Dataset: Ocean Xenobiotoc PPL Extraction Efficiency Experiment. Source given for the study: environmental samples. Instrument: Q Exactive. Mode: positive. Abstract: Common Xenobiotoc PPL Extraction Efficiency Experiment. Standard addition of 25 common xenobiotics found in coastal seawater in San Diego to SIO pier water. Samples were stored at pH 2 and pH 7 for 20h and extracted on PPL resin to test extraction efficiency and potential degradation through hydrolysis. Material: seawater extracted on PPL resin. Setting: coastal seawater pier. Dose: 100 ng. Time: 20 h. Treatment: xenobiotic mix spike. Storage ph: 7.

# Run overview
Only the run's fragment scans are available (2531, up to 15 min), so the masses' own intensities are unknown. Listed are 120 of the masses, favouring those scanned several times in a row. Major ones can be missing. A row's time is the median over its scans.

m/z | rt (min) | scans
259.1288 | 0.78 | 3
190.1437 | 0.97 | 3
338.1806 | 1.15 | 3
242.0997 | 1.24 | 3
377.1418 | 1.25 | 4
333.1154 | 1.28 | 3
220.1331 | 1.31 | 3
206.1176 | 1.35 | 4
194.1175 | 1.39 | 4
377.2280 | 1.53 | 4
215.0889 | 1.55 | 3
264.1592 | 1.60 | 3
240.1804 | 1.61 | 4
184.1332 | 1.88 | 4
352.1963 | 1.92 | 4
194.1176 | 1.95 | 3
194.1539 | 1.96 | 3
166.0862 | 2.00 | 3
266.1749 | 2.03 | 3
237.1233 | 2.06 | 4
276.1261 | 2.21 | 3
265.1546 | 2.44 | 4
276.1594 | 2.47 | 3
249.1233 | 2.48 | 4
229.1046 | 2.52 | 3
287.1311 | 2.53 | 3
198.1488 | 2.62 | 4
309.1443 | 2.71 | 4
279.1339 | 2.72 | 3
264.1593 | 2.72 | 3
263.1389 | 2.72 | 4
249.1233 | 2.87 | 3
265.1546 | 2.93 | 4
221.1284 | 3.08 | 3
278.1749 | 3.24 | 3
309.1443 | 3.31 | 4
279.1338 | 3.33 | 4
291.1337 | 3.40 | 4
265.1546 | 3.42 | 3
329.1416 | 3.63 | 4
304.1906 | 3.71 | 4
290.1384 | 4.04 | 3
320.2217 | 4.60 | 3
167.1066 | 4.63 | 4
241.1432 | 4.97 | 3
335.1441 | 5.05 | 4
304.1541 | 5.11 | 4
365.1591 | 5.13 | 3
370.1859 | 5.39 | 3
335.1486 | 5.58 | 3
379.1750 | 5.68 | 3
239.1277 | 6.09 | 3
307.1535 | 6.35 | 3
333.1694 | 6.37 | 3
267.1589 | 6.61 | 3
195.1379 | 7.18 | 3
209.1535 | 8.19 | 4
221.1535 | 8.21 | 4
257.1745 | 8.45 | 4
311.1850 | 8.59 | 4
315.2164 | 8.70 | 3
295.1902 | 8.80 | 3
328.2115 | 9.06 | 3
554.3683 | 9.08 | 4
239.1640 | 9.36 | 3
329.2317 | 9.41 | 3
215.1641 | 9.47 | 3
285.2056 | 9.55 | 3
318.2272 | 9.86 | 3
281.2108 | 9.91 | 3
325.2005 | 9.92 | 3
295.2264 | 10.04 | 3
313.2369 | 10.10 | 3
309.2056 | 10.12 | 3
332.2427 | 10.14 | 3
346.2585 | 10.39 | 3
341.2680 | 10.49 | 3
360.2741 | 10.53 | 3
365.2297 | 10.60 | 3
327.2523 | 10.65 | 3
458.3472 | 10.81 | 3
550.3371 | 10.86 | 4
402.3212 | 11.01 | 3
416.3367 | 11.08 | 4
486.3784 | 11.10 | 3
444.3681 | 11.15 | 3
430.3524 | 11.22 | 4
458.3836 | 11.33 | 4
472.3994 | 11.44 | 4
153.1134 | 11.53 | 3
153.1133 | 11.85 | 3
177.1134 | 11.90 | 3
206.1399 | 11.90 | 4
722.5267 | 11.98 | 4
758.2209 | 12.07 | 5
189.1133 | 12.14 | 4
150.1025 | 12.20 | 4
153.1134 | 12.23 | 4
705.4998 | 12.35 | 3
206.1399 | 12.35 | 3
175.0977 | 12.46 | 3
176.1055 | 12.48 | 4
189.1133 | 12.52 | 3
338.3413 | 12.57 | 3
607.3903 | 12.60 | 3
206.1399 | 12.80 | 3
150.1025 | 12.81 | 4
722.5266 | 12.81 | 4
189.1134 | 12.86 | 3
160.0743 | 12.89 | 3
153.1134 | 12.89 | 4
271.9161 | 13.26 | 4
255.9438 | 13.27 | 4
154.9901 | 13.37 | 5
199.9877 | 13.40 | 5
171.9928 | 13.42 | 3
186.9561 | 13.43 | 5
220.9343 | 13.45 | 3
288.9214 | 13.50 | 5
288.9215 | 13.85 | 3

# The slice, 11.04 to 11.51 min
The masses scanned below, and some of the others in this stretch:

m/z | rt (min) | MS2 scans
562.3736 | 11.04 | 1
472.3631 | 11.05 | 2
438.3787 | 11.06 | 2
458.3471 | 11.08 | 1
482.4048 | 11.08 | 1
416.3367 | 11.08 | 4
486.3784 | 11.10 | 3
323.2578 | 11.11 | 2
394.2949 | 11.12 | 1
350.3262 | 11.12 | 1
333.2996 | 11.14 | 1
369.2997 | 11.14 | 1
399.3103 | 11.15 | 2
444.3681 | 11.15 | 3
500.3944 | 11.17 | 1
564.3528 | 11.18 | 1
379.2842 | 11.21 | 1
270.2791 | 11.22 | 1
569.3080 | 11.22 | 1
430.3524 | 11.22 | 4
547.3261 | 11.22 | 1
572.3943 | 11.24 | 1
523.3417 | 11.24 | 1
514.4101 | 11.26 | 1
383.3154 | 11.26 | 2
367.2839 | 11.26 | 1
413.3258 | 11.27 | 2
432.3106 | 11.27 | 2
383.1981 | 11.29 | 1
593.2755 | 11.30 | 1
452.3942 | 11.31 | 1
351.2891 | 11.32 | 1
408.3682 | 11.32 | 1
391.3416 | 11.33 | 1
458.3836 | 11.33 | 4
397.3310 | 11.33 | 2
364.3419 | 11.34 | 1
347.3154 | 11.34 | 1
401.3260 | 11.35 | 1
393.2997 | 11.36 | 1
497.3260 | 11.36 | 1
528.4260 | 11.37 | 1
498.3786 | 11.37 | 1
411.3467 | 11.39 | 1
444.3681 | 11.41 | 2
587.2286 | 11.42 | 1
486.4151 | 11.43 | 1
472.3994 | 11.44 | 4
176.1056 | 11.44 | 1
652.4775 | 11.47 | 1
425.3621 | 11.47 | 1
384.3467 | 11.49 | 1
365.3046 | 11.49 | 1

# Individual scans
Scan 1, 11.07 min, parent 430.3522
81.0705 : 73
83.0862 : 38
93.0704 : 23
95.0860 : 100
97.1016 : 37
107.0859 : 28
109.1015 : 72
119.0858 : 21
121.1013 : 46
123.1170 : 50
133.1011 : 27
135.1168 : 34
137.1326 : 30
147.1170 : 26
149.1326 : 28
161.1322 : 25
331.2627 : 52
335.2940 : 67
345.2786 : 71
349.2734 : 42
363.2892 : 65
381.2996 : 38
Ion C24H48NO5+, likely [M+NH4]+ of C24H44O5; structure open. (p = 0.99).
Assigned peaks:
  161.1322 C12H17+
  149.1326 C11H17+
  147.1170 C11H15+
  137.1326 C10H17+
  135.1168 C10H15+
  123.1170 C9H15+
  119.0858 C9H11+
  109.1015 C8H13+
  107.0859 C8H11+
  97.1016 C7H13+
  95.0860 C7H11+
  93.0704 C7H9+
  83.0862 C6H11+
  81.0705 C6H9+

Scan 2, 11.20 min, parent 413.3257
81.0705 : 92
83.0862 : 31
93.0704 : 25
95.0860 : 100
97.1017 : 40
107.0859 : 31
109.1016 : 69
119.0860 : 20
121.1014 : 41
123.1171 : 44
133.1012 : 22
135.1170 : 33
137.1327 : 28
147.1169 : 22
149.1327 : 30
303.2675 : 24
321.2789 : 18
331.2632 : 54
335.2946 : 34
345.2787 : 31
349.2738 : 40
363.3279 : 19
Elutes with scan 1, and the two masses fit one molecule, C24H44O5, as [M+NH4]+ there and [M+H]+ here. So this ion is probably C24H45O5+.
Assigned peaks:
  321.2789 C21H37O2+ loss of C3H8O3
  149.1327 C11H17+
  147.1169 C11H15+
  137.1327 C10H17+
  135.1170 C10H15+
  123.1171 C9H15+
  119.0860 C9H11+
  109.1016 C8H13+
  107.0859 C8H11+
  97.1017 C7H13+
  95.0860 C7H11+
  93.0704 C7H9+
  83.0862 C6H11+
  81.0705 C6H9+

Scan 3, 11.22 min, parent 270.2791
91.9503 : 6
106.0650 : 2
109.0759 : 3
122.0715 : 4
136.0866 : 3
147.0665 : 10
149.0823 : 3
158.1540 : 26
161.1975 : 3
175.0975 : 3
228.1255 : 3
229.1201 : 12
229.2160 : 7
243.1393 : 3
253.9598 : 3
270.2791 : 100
Small ions: 158.1540 C9H20NO+. No confident formula. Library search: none.

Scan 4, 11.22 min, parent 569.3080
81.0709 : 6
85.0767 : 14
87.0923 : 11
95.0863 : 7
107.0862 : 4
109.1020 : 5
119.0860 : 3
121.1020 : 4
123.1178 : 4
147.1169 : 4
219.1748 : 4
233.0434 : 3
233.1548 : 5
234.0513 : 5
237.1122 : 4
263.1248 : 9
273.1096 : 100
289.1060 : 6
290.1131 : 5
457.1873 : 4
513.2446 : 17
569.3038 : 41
Best ion formula, uncertain: C31H46NaO8+. Another ion of the same compound would help confirm this. (p = 0.69).
Assigned peaks:
  569.3038 C31H46NaO8+ precursor
  289.1060 C14H18NaO5+
  273.1096 C14H18NaO4+
  237.1122 C13H17O4+
  233.1548 C15H21O2+
  109.1020 C8H13+
  107.0862 C8H11+
  95.0863 C7H11+
  81.0709 C6H9+

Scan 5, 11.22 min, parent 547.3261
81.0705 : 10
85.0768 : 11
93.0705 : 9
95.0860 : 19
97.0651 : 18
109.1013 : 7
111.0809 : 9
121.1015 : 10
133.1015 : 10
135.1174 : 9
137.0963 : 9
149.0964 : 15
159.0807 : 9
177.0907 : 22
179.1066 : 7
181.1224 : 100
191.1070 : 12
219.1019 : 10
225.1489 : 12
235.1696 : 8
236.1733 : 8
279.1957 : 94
Composition C31H47O8+; not identified further. (p = 0.97).
Assigned peaks:
  279.1957 C17H27O3+
  235.1696 C15H23O2+
  225.1489 C13H21O3+
  219.1019 C13H15O3+
  191.1070 C12H15O2+
  181.1224 C11H17O2+
  179.1066 C11H15O2+
  177.0907 C11H13O2+
  159.0807 C11H11O+
  149.0964 C10H13O+
  137.0963 C9H13O+
  135.1174 C10H15+
  111.0809 C7H11O+
  109.1013 C8H13+
  97.0651 C6H9O+
  95.0860 C7H11+
  93.0705 C7H9+
  81.0705 C6H9+

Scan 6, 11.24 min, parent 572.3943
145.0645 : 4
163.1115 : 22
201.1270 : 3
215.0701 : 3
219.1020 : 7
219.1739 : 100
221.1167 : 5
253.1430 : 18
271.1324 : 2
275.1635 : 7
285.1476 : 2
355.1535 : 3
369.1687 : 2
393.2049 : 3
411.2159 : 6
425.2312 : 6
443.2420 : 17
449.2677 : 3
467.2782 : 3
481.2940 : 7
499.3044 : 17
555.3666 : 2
Ion C34H54NO6+, likely [M+NH4]+ of C34H50O6; structure open. (p = 0.89). Likely class: Benzene and substituted derivatives.
Assigned peaks:
  219.1739 C15H23O+
  219.1020 C13H15O3+
  163.1115 C11H15O+

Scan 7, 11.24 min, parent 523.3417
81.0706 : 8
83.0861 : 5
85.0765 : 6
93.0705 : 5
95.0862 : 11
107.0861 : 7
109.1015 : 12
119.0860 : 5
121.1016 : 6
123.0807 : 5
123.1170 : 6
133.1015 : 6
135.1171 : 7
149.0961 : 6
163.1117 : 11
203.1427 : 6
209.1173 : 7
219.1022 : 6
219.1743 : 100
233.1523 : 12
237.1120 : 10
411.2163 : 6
Best ion formula, uncertain: C33H47O5+. (p = 0.58).
Assigned peaks:
  237.1120 C13H17O4+
  219.1743 C15H23O+
  219.1022 C13H15O3+
  209.1173 C12H17O3+
  203.1427 C14H19O+
  163.1117 C11H15O+
  149.0961 C10H13O+
  135.1171 C10H15+
  123.1170 C9H15+
  123.0807 C8H11O+
  119.0860 C9H11+
  109.1015 C8H13+
  107.0861 C8H11+
  95.0862 C7H11+
  93.0705 C7H9+
  83.0861 C6H11+
  81.0706 C6H9+

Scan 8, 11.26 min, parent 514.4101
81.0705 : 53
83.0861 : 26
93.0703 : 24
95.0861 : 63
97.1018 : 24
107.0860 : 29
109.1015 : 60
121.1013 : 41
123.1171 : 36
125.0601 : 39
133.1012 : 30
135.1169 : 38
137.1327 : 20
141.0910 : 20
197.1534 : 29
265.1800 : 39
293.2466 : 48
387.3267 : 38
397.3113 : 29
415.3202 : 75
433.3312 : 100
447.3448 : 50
Ion C29H56NO6+, likely [M+NH4]+ of C29H52O6; structure open. (p = 0.96).
Assigned peaks:
  433.3312 C27H45O4+
  397.3113 C27H41O2+
  387.3267 C26H43O2+
  265.1800 C16H25O3+
  197.1534 C12H21O2+
  141.0910 C8H13O2+
  137.1327 C10H17+
  135.1169 C10H15+
  125.0601 C7H9O2+
  123.1171 C9H15+
  109.1015 C8H13+
  107.0860 C8H11+
  97.1018 C7H13+
  95.0861 C7H11+
  93.0703 C7H9+
  83.0861 C6H11+
  81.0705 C6H9+

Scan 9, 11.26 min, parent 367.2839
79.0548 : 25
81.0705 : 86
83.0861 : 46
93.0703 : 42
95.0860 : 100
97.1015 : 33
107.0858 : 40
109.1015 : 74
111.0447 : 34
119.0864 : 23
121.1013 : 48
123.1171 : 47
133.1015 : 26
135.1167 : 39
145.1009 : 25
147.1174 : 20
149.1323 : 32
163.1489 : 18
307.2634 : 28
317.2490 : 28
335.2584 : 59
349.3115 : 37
Composition C22H39O4+; not identified further. (p = 0.98).
Assigned peaks:
  335.2584 C21H35O3+ loss of CH4O
  317.2490 C21H33O2+
  307.2634 C20H35O2+ loss of C2H4O2
  163.1489 C12H19+
  149.1323 C11H17+
  147.1174 C11H15+
  145.1009 C11H13+
  135.1167 C10H15+
  123.1171 C9H15+
  119.0864 C9H11+
  111.0447 C6H7O2+
  109.1015 C8H13+
  107.0858 C8H11+
  97.1015 C7H13+
  95.0860 C7H11+
  93.0703 C7H9+
  83.0861 C6H11+
  81.0705 C6H9+
  79.0548 C6H7+

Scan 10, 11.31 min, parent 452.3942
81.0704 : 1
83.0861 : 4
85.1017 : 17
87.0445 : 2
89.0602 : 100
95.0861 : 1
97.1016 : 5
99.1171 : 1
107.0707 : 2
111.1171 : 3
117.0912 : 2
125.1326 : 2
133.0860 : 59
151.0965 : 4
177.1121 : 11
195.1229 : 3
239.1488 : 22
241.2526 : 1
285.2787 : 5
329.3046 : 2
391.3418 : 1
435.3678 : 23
Ion C24H54NO6+, likely [M+NH4]+ of C24H50O6; structure open. (p = 0.97). Likely class: Organooxygen compounds.
Assigned peaks:
  239.1488 C10H23O6+
  151.0965 C6H15O4+
  97.1016 C7H13+
  85.1017 C6H13+
Possible structures for C24H50O6 [M+NH4]+ (probability):
  0.54 CCCCCCCCCCCCCCOCCOCCOCCOCCOCCO
  0.46 something else

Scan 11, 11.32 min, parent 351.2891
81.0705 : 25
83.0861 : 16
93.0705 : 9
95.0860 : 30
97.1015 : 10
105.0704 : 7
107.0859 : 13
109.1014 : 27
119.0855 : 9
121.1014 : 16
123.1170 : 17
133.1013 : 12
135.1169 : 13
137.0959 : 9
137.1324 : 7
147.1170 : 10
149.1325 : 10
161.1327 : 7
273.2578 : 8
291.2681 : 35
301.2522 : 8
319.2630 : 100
Composition C22H39O3+; not identified further. (p = 1.00).
Assigned peaks:
  319.2630 C21H35O2+ loss of CH4O
  291.2681 C20H35O+ loss of C2H4O2
  273.2578 C20H33+ loss of C2H6O3
  161.1327 C12H17+
  149.1325 C11H17+
  147.1170 C11H15+
  137.1324 C10H17+
  137.0959 C9H13O+
  135.1169 C10H15+
  123.1170 C9H15+
  119.0855 C9H11+
  109.1014 C8H13+
  107.0859 C8H11+
  105.0704 C8H9+
  97.1015 C7H13+
  95.0860 C7H11+
  93.0705 C7H9+
  83.0861 C6H11+
  81.0705 C6H9+

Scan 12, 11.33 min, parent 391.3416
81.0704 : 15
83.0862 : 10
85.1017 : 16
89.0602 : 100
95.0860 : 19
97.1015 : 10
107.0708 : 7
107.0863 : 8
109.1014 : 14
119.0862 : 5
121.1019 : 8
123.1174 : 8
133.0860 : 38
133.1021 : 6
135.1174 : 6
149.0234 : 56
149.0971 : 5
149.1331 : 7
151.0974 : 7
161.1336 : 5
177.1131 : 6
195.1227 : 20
Tentatively 2-[2-[2-(2-tetradecoxyethoxy)ethoxy]ethoxy]ethanol, CCCCCCCCCCCCCCOCCOCCOCCOCCO or a related isomer (C22H46O5, [M+H]+). (p = 0.66). Likely class: Organooxygen compounds.
Assigned peaks:
  195.1227 C8H19O5+
  161.1336 C12H17+
  151.0974 C6H15O4+
  149.1331 C11H17+
  149.0971 C10H13O+
  135.1174 C10H15+
  123.1174 C9H15+
  119.0862 C9H11+
  109.1014 C8H13+
  107.0863 C8H11+
  107.0708 C4H11O3+
  97.1015 C7H13+
  95.0860 C7H11+
  85.1017 C6H13+
  83.0862 C6H11+
  81.0704 C6H9+

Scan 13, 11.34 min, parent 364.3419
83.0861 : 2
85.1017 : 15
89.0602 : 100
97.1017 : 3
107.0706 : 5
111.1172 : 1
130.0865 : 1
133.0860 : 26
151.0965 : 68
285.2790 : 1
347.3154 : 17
Tentatively 2-[2-(2-tetradecoxyethoxy)ethoxy]ethanol, CCCCCCCCCCCCCCOCCOCCOCCO or a related isomer (C20H42O4, [M+NH4]+). (p = 0.61). Likely class: Organooxygen compounds.
Assigned peaks:
  151.0965 C6H15O4+
  107.0706 C4H11O3+
  85.1017 C6H13+

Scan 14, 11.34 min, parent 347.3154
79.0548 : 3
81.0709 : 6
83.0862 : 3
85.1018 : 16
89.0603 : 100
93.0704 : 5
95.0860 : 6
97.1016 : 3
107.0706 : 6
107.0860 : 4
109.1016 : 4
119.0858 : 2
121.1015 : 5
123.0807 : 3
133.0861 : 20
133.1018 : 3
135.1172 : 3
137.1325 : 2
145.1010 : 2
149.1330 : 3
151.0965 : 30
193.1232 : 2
Appears at about the same time as scan 13, and together they fit one molecule, C20H42O4, as [M+NH4]+ there and [M+H]+ here. Likely 2-[2-(2-tetradecoxyethoxy)ethoxy]ethanol, CCCCCCCCCCCCCCOCCOCCOCCO or a close isomer (C20H42O4, [M+H]+). (p = 0.71). Likely class: Organooxygen compounds.
Assigned peaks:
  151.0965 C6H15O4+
  109.1016 C8H13+
  107.0706 C4H11O3+
  95.0860 C7H11+
  93.0704 C7H9+
  85.1018 C6H13+
  81.0709 C6H9+

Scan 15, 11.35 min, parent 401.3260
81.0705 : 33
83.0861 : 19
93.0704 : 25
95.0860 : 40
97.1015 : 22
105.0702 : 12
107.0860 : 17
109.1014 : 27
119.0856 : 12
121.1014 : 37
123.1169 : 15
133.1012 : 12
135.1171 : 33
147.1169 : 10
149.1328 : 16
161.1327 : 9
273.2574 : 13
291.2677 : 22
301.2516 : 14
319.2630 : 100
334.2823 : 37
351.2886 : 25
Ion C23H45O5+, likely [M+H]+ of C23H44O5; structure open. (p = 0.97).
Assigned peaks:
  273.2574 C20H33+
  161.1327 C12H17+
  149.1328 C11H17+
  147.1169 C11H15+
  135.1171 C10H15+
  123.1169 C9H15+
  119.0856 C9H11+
  109.1014 C8H13+
  107.0860 C8H11+
  105.0702 C8H9+
  97.1015 C7H13+
  95.0860 C7H11+
  93.0704 C7H9+
  83.0861 C6H11+
  81.0705 C6H9+

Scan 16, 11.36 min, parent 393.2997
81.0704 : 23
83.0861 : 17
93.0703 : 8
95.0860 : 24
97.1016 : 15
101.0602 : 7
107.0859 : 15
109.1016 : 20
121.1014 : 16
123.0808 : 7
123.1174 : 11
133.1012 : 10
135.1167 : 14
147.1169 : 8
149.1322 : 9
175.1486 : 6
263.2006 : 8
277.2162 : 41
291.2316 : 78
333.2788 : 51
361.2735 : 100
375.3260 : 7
Composition C24H41O4+; not identified further. (p = 1.00).
Assigned peaks:
  333.2788 C22H37O2+ loss of C2H4O2
  291.2316 C19H31O2+
  277.2162 C18H29O2+
  263.2006 C17H27O2+
  175.1486 C13H19+
  149.1322 C11H17+
  147.1169 C11H15+
  135.1167 C10H15+
  123.1174 C9H15+
  123.0808 C8H11O+
  109.1016 C8H13+
  107.0859 C8H11+
  101.0602 C5H9O2+
  97.1016 C7H13+
  95.0860 C7H11+
  93.0703 C7H9+
  83.0861 C6H11+
  81.0704 C6H9+

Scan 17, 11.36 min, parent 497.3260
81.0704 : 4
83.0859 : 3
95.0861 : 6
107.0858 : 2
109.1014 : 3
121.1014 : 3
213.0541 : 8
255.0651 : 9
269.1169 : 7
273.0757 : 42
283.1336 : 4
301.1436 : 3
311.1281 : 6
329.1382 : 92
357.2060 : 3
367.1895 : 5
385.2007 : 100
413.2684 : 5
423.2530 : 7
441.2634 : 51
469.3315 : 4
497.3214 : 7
Ion C31H45O5+, likely [M+H]+ of C31H44O5; structure open.

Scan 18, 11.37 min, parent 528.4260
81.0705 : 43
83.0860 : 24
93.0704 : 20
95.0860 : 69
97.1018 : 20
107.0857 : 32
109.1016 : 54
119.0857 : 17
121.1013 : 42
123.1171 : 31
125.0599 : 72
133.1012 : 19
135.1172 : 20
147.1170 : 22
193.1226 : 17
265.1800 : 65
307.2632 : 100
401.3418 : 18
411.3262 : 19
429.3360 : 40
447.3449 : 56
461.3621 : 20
Ion C30H58NO6+, likely [M+NH4]+ of C30H54O6; structure open. A better scan would help confirm this. (p = 0.86).
Assigned peaks:
  411.3262 C28H43O2+
  401.3418 C27H45O2+
  307.2632 C20H35O2+
  265.1800 C16H25O3+
  193.1226 C12H17O2+
  147.1170 C11H15+
  135.1172 C10H15+
  125.0599 C7H9O2+
  123.1171 C9H15+
  119.0857 C9H11+
  109.1016 C8H13+
  107.0857 C8H11+
  97.1018 C7H13+
  95.0860 C7H11+
  93.0704 C7H9+
  83.0860 C6H11+
  81.0705 C6H9+

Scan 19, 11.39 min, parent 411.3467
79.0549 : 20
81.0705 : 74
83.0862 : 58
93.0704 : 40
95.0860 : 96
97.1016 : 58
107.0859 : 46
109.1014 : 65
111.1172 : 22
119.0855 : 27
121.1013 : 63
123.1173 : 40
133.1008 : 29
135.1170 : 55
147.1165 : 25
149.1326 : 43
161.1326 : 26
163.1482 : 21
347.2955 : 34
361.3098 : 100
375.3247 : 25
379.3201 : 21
Ion C25H47O4+, likely [M+H]+ of C25H46O4; structure open. (p = 0.88).
Assigned peaks:
  347.2955 C23H39O2+
  163.1482 C12H19+
  161.1326 C12H17+
  149.1326 C11H17+
  147.1165 C11H15+
  135.1170 C10H15+
  123.1173 C9H15+
  119.0855 C9H11+
  111.1172 C8H15+
  109.1014 C8H13+
  107.0859 C8H11+
  97.1016 C7H13+
  95.0860 C7H11+
  93.0704 C7H9+
  83.0862 C6H11+
  81.0705 C6H9+
  79.0549 C6H7+

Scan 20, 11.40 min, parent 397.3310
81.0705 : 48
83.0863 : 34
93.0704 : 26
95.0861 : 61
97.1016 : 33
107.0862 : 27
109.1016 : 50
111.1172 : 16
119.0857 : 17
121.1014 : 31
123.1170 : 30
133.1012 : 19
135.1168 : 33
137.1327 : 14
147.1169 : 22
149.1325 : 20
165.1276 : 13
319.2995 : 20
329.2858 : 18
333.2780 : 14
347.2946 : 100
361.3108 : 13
Ion C24H45O4+, likely [M+H]+ of C24H44O4; structure open. (p = 0.85). Likely class: Fatty Acyls.
Assigned peaks:
  361.3108 C24H41O2+ loss of 2 H2O
  347.2946 C23H39O2+
  319.2995 C22H39O+ loss of C2H6O3
  165.1276 C11H17O+
  149.1325 C11H17+
  147.1169 C11H15+
  137.1327 C10H17+
  135.1168 C10H15+
  123.1170 C9H15+
  119.0857 C9H11+
  111.1172 C8H15+
  109.1016 C8H13+
  107.0862 C8H11+
  97.1016 C7H13+
  95.0861 C7H11+
  93.0704 C7H9+
  83.0863 C6H11+
  81.0705 C6H9+

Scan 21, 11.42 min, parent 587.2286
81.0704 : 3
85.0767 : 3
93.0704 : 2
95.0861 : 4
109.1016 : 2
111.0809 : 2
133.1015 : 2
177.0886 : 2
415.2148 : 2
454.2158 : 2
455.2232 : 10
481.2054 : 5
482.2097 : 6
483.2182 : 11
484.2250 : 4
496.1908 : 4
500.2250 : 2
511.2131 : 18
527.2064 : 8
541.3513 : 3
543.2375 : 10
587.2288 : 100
Ion C35H31N4O5+, likely [M+H]+ of C35H30N4O5; structure open.

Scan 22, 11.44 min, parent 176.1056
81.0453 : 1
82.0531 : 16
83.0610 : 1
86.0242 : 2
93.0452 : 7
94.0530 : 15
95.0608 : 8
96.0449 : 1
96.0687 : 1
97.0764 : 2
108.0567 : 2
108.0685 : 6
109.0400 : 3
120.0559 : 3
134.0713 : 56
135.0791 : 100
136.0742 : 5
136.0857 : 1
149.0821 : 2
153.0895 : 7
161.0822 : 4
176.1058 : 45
Small ions: 134.0713 C7H8N3+. No confident formula. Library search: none.

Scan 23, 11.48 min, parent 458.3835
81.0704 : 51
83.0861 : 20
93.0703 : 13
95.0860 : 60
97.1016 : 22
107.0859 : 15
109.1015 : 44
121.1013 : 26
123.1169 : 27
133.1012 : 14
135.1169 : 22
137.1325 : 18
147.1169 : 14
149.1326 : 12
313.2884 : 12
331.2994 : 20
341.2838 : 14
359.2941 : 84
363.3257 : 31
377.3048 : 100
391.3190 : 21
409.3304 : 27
Ion C26H52NO5+, likely [M+NH4]+ of C26H48O5; structure open. (p = 0.99).
Assigned peaks:
  363.3257 C24H43O2+
  341.2838 C24H37O+
  149.1326 C11H17+
  147.1169 C11H15+
  137.1325 C10H17+
  135.1169 C10H15+
  123.1169 C9H15+
  109.1015 C8H13+
  107.0859 C8H11+
  97.1016 C7H13+
  95.0860 C7H11+
  93.0703 C7H9+
  83.0861 C6H11+
  81.0704 C6H9+

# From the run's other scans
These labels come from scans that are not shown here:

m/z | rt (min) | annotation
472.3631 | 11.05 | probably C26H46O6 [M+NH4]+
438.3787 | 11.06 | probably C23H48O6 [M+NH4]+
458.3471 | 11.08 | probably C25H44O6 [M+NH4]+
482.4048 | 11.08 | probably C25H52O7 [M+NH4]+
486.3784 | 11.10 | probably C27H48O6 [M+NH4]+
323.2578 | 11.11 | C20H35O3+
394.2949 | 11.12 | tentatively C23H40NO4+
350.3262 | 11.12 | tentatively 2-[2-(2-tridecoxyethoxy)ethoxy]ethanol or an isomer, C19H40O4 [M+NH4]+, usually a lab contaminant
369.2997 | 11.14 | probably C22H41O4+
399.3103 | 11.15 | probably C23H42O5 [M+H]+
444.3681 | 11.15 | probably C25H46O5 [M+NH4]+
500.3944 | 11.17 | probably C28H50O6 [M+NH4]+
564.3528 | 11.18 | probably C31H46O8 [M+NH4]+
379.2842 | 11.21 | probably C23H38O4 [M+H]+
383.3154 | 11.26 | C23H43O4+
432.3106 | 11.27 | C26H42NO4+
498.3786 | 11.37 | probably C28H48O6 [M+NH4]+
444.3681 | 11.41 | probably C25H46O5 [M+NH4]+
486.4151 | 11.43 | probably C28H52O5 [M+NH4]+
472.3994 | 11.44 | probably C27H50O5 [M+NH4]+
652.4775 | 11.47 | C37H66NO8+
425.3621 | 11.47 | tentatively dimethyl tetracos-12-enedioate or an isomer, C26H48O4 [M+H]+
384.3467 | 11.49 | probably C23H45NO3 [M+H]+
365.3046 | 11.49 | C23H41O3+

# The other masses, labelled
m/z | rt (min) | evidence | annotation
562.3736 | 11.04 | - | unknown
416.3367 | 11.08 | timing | probably [M+NH4]+ of the molecule that gives 399.3103 (C23H42O5)
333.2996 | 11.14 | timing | probably [M+H]+ of the molecule that gives 350.3262 (tentatively 2-[2-(2-tridecoxyethoxy)ethoxy]ethanol or an isomer), usually a lab contaminant
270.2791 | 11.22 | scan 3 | unknown
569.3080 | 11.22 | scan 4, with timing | probably [M+Na]+ of the molecule that gives 564.3528 (C31H46O8)
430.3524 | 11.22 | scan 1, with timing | probably [M+NH4]+ of the molecule that gives 413.3258 (C24H44O5)
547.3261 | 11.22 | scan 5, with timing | probably [M+H]+ of the molecule that gives 564.3528 (C31H46O8)
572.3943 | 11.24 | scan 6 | probably C34H50O6 [M+NH4]+
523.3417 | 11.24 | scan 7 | tentatively C33H47O5+
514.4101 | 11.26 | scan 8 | probably C29H52O6 [M+NH4]+
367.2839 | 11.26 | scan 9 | C22H39O4+
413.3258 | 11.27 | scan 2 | probably C24H44O5 [M+H]+
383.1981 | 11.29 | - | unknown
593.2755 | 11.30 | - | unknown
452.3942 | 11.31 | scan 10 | probably C24H50O6 [M+NH4]+, in a PEG-type series, so probably a contaminant
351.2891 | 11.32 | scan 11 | C22H39O3+
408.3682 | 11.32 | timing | probably [M+NH4]+ of the molecule that gives 391.3416 (C22H46O5), usually a lab contaminant
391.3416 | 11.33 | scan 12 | tentatively 2-[2-[2-(2-tetradecoxyethoxy)ethoxy]ethoxy]ethanol or an isomer, C22H46O5 [M+H]+, usually a lab contaminant
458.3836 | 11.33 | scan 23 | probably C26H48O5 [M+NH4]+
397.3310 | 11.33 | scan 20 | probably C24H44O4 [M+H]+
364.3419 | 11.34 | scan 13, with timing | probably [M+NH4]+ of the molecule that gives 347.3154 (likely 2-[2-(2-tetradecoxyethoxy)ethoxy]ethanol or an isomer), usually a lab contaminant
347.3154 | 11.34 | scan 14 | likely 2-[2-(2-tetradecoxyethoxy)ethoxy]ethanol or an isomer, C20H42O4 [M+H]+, usually a lab contaminant
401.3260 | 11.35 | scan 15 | probably C23H44O5 [M+H]+
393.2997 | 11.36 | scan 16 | C24H41O4+
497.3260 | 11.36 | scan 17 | probably C31H44O5 [M+H]+
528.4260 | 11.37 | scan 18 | probably C30H54O6 [M+NH4]+
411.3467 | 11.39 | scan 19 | probably C25H46O4 [M+H]+
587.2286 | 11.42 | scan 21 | probably C35H30N4O5 [M+H]+
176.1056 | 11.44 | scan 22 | unknown

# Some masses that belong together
- At 11.12 min, 2 masses probably come from one molecule, tentatively 2-[2-(2-tridecoxyethoxy)ethoxy]ethanol or an isomer (C19H40O4), usually a lab contaminant: 350.3262 [M+NH4]+ and 333.2996 [M+H]+.
- At 11.15 min, 2 masses probably come from one molecule, C23H42O5: 399.3103 [M+H]+ and 416.3367 [M+NH4]+.
- At 11.18 min, 3 masses probably come from one molecule, C31H46O8: 564.3528 [M+NH4]+, 547.3261 [M+H]+ and 569.3080 [M+Na]+.
- At 11.27 min, 2 masses probably come from one molecule, C24H44O5: 413.3258 [M+H]+ and 430.3524 [M+NH4]+.
- At 11.33 min, 2 masses probably come from one molecule, tentatively 2-[2-[2-(2-tetradecoxyethoxy)ethoxy]ethoxy]ethanol or an isomer (C22H46O5), usually a lab contaminant: 391.3416 [M+H]+ and 408.3682 [M+NH4]+.
- At 11.34 min, 2 masses probably come from one molecule, likely 2-[2-(2-tetradecoxyethoxy)ethoxy]ethanol or an isomer (C20H42O4), usually a lab contaminant: 347.3154 [M+H]+ and 364.3419 [M+NH4]+.